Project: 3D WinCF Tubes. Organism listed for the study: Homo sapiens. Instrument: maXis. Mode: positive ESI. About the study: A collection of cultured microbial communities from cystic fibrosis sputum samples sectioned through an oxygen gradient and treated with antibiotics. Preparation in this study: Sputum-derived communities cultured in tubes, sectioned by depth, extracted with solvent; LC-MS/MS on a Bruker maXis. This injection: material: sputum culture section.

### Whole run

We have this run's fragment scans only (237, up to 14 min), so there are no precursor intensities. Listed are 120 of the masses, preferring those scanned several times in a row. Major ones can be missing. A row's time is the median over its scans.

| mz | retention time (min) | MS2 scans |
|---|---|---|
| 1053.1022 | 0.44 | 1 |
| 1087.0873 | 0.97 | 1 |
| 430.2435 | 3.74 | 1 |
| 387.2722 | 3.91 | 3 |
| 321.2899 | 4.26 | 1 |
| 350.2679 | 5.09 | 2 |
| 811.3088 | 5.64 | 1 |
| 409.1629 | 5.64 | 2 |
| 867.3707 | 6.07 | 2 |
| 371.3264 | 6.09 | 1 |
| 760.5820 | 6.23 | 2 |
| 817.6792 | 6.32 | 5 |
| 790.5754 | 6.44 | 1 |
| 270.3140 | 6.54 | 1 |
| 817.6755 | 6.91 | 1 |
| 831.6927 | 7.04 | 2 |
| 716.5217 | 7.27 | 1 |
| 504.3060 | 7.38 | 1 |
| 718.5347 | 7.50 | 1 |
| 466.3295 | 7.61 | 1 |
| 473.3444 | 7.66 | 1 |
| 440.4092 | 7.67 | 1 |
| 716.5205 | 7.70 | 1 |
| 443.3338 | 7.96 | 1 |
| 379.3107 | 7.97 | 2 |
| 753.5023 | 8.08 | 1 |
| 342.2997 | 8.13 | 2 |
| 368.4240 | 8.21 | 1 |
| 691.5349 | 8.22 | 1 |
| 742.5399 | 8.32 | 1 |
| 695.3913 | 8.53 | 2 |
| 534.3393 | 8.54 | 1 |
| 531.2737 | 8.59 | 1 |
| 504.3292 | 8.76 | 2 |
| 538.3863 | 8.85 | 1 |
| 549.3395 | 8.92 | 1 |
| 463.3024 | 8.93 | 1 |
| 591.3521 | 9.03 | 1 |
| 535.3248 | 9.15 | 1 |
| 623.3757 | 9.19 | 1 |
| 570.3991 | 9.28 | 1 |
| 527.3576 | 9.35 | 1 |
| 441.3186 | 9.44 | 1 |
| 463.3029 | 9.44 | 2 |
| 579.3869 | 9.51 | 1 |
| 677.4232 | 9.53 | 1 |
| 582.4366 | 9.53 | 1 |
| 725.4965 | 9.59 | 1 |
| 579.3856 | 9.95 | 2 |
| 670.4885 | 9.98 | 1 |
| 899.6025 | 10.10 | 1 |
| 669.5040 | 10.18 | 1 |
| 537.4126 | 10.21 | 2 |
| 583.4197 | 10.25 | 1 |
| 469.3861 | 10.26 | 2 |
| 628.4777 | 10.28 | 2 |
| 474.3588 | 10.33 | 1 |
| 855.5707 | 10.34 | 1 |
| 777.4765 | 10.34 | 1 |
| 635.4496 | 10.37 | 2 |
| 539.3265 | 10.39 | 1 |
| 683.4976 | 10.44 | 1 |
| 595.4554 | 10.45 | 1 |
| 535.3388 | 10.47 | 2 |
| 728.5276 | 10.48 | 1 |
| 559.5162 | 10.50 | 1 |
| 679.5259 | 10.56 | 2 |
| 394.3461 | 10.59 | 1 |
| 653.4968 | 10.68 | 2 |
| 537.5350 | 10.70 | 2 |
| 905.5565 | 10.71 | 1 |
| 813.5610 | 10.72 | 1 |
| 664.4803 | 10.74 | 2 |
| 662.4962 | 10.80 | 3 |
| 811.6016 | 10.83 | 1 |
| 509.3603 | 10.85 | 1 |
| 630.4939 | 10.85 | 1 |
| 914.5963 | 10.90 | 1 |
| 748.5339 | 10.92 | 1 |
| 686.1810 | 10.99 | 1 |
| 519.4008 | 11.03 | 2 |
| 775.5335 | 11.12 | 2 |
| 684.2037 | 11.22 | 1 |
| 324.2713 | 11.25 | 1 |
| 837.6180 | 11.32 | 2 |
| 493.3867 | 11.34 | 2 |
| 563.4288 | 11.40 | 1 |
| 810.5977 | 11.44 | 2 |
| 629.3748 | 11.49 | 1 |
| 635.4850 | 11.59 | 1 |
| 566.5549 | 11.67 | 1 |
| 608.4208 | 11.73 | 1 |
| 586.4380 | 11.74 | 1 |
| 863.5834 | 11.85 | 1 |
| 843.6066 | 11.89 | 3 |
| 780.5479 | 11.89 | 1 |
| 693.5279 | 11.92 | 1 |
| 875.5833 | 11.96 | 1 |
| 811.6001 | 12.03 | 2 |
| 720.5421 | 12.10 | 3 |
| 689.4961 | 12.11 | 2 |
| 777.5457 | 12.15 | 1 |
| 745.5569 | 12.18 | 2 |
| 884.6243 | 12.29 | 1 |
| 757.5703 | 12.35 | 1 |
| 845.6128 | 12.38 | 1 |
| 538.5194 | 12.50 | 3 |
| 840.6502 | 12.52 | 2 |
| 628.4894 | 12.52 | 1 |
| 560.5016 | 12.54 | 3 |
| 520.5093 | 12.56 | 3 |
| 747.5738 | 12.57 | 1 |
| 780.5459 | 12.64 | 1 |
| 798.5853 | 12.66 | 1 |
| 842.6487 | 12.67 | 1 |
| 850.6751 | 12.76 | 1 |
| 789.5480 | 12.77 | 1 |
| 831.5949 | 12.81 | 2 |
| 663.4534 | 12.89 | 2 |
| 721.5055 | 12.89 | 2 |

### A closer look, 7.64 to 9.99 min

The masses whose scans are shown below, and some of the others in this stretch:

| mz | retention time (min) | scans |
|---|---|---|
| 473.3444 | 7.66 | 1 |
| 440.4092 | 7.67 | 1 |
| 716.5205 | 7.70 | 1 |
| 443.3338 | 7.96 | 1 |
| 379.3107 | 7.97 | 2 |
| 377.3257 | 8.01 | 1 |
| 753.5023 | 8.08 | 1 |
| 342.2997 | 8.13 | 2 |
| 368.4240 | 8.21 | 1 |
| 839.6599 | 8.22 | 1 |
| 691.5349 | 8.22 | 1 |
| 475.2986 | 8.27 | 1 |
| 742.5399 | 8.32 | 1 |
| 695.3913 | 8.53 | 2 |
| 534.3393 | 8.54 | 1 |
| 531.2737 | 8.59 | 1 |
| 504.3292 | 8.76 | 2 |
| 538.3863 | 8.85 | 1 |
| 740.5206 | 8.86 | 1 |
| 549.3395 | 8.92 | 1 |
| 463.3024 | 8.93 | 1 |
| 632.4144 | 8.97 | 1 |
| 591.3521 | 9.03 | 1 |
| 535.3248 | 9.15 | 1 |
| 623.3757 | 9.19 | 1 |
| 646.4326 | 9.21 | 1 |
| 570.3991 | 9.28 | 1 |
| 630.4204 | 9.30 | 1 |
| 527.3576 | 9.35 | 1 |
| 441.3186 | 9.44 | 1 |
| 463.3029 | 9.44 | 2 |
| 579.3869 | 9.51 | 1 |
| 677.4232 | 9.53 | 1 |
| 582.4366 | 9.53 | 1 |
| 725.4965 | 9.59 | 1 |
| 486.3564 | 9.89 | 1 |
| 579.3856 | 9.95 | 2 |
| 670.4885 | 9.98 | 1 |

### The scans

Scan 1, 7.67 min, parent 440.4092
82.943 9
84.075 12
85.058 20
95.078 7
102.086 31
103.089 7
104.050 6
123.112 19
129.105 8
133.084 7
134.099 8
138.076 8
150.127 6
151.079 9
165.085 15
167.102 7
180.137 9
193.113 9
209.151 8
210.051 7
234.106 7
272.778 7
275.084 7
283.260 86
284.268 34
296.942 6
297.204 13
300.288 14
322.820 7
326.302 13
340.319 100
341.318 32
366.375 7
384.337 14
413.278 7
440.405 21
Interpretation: Ion formula probably C27H54NO3+. (p = 0.60).
Annotated peaks:
- 104.050 C7H6N+
- 150.127 C10H16N+
- 180.137 C11H18NO+
- 283.260 C18H35O2+ (C9H19NO lost)
- 300.288 C18H38NO2+ (C9H16O lost)
- 326.302 C20H40NO2+ (C7H14O lost)
- 340.319 C21H42NO2+ (C6H12O lost)
- 341.318 C25H41+
- 366.375 C24H48NO+ (C3H6O2 lost)
- 440.405 C27H54NO3+ (precursor)

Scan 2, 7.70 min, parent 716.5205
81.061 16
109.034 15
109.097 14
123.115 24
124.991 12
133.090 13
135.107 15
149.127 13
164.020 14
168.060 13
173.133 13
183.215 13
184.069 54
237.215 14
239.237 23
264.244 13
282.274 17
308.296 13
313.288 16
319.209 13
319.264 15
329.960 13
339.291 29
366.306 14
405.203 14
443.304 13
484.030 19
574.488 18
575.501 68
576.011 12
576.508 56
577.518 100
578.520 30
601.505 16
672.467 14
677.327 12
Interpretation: Ion formula probably C39H75NO8P+. (p = 0.87).
Annotated peaks:
- 173.133 C13H17+
- 239.237 C16H31O+
- 308.296 C20H38NO+
- 313.288 C23H37+
- 319.264 C21H35O2+
- 405.203 C19H34O7P+
- 575.501 C37H67O4+ (C2H8NO4P lost)
- 576.508 C33H71NO4P+ (C6H4O4 lost)
- 577.518 C37H69O4+ (C2H6NO4P lost)

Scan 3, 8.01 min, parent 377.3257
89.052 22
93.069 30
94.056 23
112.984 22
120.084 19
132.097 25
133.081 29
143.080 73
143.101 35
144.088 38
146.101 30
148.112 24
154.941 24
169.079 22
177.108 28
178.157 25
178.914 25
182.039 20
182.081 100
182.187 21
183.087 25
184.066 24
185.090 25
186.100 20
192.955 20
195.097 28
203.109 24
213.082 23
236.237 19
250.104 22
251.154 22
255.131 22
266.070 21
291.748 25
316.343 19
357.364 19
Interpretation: Low-mass fragments fit 148.112 C10H14N+, 93.069 C7H9+.

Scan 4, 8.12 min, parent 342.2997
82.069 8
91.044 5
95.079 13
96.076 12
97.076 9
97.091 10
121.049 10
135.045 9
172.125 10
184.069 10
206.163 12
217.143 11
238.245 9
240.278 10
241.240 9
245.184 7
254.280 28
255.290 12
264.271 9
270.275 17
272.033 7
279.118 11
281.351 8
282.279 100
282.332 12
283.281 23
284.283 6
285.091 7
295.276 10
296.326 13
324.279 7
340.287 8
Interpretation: Ion formula probably C20H40NO3+. Much of the strong signal is not assigned to this ion.

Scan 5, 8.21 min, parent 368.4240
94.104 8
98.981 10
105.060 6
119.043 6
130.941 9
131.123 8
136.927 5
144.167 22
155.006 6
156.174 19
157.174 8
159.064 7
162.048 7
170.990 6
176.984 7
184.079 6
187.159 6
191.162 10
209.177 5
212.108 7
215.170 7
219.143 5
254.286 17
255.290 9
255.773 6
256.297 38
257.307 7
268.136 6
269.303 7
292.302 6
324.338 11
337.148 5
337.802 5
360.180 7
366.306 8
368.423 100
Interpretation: C25H54N+; most likely C25H54N as [M]+. No structure assigned.

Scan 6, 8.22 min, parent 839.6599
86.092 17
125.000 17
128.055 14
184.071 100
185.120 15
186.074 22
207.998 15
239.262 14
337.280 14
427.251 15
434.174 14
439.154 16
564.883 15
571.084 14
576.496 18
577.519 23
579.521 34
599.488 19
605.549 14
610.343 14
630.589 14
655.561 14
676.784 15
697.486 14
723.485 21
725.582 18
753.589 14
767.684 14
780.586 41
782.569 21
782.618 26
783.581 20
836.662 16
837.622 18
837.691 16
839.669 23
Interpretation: A weak lead: PC O-40:5, C48H88NO7P, [M+NH4]+. This scan alone may not settle the call. (p = 0.70).
Annotated peaks:
- 125.000 C2H6O4P+
- 576.496 C36H66NO4+
- 697.486 C38H70N2O7P+ (C10H22 lost)
- 780.586 C45H83NO7P+ (C3H9N lost)
- 839.669 C48H92N2O7P+ (precursor)

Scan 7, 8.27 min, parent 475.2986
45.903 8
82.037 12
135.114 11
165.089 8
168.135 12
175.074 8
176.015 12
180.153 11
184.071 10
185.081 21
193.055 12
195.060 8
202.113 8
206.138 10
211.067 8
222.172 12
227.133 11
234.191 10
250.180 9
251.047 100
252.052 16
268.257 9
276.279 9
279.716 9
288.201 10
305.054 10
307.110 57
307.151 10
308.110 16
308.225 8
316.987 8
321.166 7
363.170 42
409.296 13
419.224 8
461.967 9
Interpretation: Ion formula probably C28H44O4P+. This scan alone may not settle the call. (p = 0.82).
Ranked candidates for C28H43O4P [M+H]+:
- CC(C)(C)CC(C)(C)c1ccc(OP(=O)(O)Oc2ccc(C(C)(C)CC(C)(C)C)cc2)cc1 0.19
- bis(4-tert-butylphenyl) 2-ethylhexyl phosphate, CCCCC(CC)COP(=O)(Oc1ccc(C(C)(C)C)cc1)Oc1ccc(C(C)(C)C)cc1 0.14
- bis(2,4-ditert-butylphenyl) hydrogen phosphate, CC(C)(C)c1ccc(OP(=O)(O)Oc2ccc(C(C)(C)C)cc2C(C)(C)C)c(C(C)(C)C)c1 0.03
- other 0.64
Annotated peaks:
- 307.110 C16H20O4P+ (C12H24 lost)
- 363.170 C20H28O4P+ (C8H16 lost)

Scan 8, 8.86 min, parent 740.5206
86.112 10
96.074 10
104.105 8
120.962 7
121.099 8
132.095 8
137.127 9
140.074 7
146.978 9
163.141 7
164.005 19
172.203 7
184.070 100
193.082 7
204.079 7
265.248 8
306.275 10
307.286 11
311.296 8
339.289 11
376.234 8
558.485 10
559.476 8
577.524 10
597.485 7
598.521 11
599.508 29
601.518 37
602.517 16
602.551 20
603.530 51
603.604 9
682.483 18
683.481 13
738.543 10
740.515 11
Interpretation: Ion formula probably C41H75NO8P+. (p = 0.84).
Annotated peaks:
- 121.099 C9H13+
- 339.289 C21H39O3+
- 558.485 C36H64NO3+ (C5H11O5P lost)
- 601.518 C39H69O4+ (C2H6NO4P lost)
- 602.551 C39H72NO3+ (C2H3O5P lost)
- 603.530 C39H71O4+ (C2H4NO4P lost)
- 682.483 C38H69NO7P+ (C3H6O lost)
- 740.515 C41H75NO8P+ (precursor)

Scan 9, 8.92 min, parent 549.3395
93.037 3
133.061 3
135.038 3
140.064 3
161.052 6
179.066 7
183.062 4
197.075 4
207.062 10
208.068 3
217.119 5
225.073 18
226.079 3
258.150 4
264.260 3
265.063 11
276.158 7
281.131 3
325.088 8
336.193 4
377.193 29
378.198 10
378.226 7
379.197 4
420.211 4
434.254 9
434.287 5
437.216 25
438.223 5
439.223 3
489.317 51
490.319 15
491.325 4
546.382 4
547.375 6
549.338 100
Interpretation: C29H50NaO8+; most likely C29H50O8 as [M+Na]+. No structure assigned. (p = 0.88). Class: Carboxylic acids and derivatives. This scan alone may not settle the call.
Annotated peaks:
- 133.061 C7H10NaO+
- 179.066 C8H12NaO3+
- 183.062 C7H12NaO4+
- 207.062 C9H12NaO4+
- 217.119 C12H18NaO2+
- 225.073 C9H14NaO5+
- 325.088 C13H18NaO8+
- 377.193 C19H30NaO6+ (C10H20O2 lost)
- 437.216 C21H34NaO8+ (C8H16 lost)
- 489.317 C27H46NaO6+ (C2H4O2 lost)
- 549.338 C29H50NaO8+ (precursor)

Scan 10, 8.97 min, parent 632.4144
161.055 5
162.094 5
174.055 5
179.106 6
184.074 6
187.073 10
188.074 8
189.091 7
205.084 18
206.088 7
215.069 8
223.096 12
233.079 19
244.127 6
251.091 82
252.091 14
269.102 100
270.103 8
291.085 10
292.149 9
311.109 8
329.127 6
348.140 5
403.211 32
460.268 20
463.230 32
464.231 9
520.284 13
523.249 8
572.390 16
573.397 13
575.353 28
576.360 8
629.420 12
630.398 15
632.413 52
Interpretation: Ion formula probably C36H58NO8+. (p = 0.71).
Annotated peaks:
- 174.055 C10H8NO2+
- 179.106 C11H15O2+
- 187.073 C12H11O2+
- 189.091 C12H13O2+
- 205.084 C12H13O3+
- 215.069 C13H11O3+
- 223.096 C12H15O4+
- 233.079 C13H13O4+
- 251.091 C13H15O5+
- 269.102 C13H17O6+
- 291.085 C15H15O6+
- 311.109 C15H19O7+
- 348.140 C18H22NO6+
- 403.211 C23H31O6+
- 460.268 C26H38NO6+ (C10H20O2 lost)
- 463.230 C25H35O8+ (C11H23N lost)
- 572.390 C34H54NO6+ (C2H4O2 lost)
- 575.353 C33H51O8+ (C3H7N lost)
- 632.413 C36H58NO8+ (precursor)

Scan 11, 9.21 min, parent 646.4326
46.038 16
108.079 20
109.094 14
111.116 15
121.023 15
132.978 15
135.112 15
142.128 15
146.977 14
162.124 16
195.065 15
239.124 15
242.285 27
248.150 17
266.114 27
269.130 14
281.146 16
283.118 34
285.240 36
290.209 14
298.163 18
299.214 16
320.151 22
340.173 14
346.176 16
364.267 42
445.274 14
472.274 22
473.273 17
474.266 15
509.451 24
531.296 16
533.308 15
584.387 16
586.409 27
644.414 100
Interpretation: Precursor loses C2H4O2 to 586.409. Low-mass fragments fit 135.112 C5H15N2O2+, 111.116 C8H15+.

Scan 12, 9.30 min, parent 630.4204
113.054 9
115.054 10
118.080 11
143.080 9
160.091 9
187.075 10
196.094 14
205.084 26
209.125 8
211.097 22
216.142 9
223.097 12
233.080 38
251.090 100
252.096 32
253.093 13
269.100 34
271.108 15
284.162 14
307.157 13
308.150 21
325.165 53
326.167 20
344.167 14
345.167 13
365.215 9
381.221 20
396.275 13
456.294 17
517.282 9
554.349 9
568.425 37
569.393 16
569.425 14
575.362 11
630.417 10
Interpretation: Ion formula probably C33H60NO10+. This scan alone may not settle the call. (p = 0.74).
Annotated peaks:
- 115.054 C9H7+
- 187.075 C12H11O2+
- 205.084 C12H13O3+
- 211.097 C11H15O4+
- 223.097 C12H15O4+
- 233.080 C13H13O4+
- 251.090 C13H15O5+
- 269.100 C13H17O6+
- 284.162 C18H22NO2+
- 308.150 C16H22NO5+
- 325.165 C17H25O6+
- 345.167 C20H25O5+
- 365.215 C17H33O8+
- 396.275 C22H38NO5+
- 456.294 C24H42NO7+ (C9H18O3 lost)
- 630.417 C33H60NO10+ (precursor)

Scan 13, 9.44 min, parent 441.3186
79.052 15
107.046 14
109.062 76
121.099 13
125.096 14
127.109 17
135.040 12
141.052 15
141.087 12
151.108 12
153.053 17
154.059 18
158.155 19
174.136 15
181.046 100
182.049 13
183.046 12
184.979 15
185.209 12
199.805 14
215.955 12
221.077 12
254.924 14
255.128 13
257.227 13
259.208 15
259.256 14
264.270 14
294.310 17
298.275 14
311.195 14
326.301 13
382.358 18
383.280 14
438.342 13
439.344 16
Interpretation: Low-mass fragments fit 158.155 C9H20NO+.

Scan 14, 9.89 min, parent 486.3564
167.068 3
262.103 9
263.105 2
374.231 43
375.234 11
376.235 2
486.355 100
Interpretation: C28H49NNaO4+; most likely C28H49NO4 as [M+Na]+. No structure assigned. This ion alone may not settle the call. (p = 0.74).
Annotated peaks:
- 167.068 C7H12NaO3+
- 262.103 C12H17NNaO4+
- 374.231 C20H33NNaO4+ (C8H16 lost)
- 486.355 C28H49NNaO4+ (precursor)

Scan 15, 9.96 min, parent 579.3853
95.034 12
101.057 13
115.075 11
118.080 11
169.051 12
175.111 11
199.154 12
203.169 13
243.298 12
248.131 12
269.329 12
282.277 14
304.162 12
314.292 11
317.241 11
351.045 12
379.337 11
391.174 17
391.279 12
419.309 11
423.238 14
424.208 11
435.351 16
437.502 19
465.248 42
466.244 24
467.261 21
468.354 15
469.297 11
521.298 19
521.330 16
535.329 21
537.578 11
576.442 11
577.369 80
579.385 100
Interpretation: Low-mass fragments fit 95.034 C3H3N4+.

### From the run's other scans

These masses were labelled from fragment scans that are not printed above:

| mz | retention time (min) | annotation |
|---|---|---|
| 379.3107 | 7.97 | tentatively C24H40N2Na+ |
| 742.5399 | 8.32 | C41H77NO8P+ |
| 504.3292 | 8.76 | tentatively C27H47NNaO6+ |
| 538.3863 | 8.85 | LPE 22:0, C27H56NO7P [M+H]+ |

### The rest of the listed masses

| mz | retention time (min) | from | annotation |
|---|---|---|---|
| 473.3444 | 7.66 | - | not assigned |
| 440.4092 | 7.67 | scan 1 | tentatively C27H54NO3+ |
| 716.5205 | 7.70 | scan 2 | tentatively C39H75NO8P+ |
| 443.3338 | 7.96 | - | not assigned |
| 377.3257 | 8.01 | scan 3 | not assigned |
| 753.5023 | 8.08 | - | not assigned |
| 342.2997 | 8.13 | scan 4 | tentatively C20H40NO3+ (the spectrum may be mixed) |
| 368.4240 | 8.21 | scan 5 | probably C25H54N [M]+ |
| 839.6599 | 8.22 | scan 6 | tentatively PC O-40:5, C48H88NO7P [M+NH4]+ |
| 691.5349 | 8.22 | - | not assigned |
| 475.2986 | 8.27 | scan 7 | tentatively C28H44O4P+ |
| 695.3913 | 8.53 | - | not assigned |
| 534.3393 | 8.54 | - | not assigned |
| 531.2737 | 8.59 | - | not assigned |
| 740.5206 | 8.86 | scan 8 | tentatively C41H75NO8P+ |
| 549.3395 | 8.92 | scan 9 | probably C29H50O8 [M+Na]+ |
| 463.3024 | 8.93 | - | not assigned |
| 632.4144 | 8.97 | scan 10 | tentatively C36H58NO8+ |
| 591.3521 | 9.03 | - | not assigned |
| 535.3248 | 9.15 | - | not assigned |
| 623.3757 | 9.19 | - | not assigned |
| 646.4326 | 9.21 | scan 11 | not assigned |
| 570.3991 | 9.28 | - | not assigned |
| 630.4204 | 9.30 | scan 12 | tentatively C33H60NO10+ |
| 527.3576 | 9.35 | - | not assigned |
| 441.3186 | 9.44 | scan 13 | not assigned |
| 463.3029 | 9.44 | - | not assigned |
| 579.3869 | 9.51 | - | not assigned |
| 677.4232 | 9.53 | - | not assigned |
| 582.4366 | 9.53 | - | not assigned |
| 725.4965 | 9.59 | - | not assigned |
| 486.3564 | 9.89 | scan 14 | probably C28H49NO4 [M+Na]+ |
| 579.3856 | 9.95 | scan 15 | not assigned |
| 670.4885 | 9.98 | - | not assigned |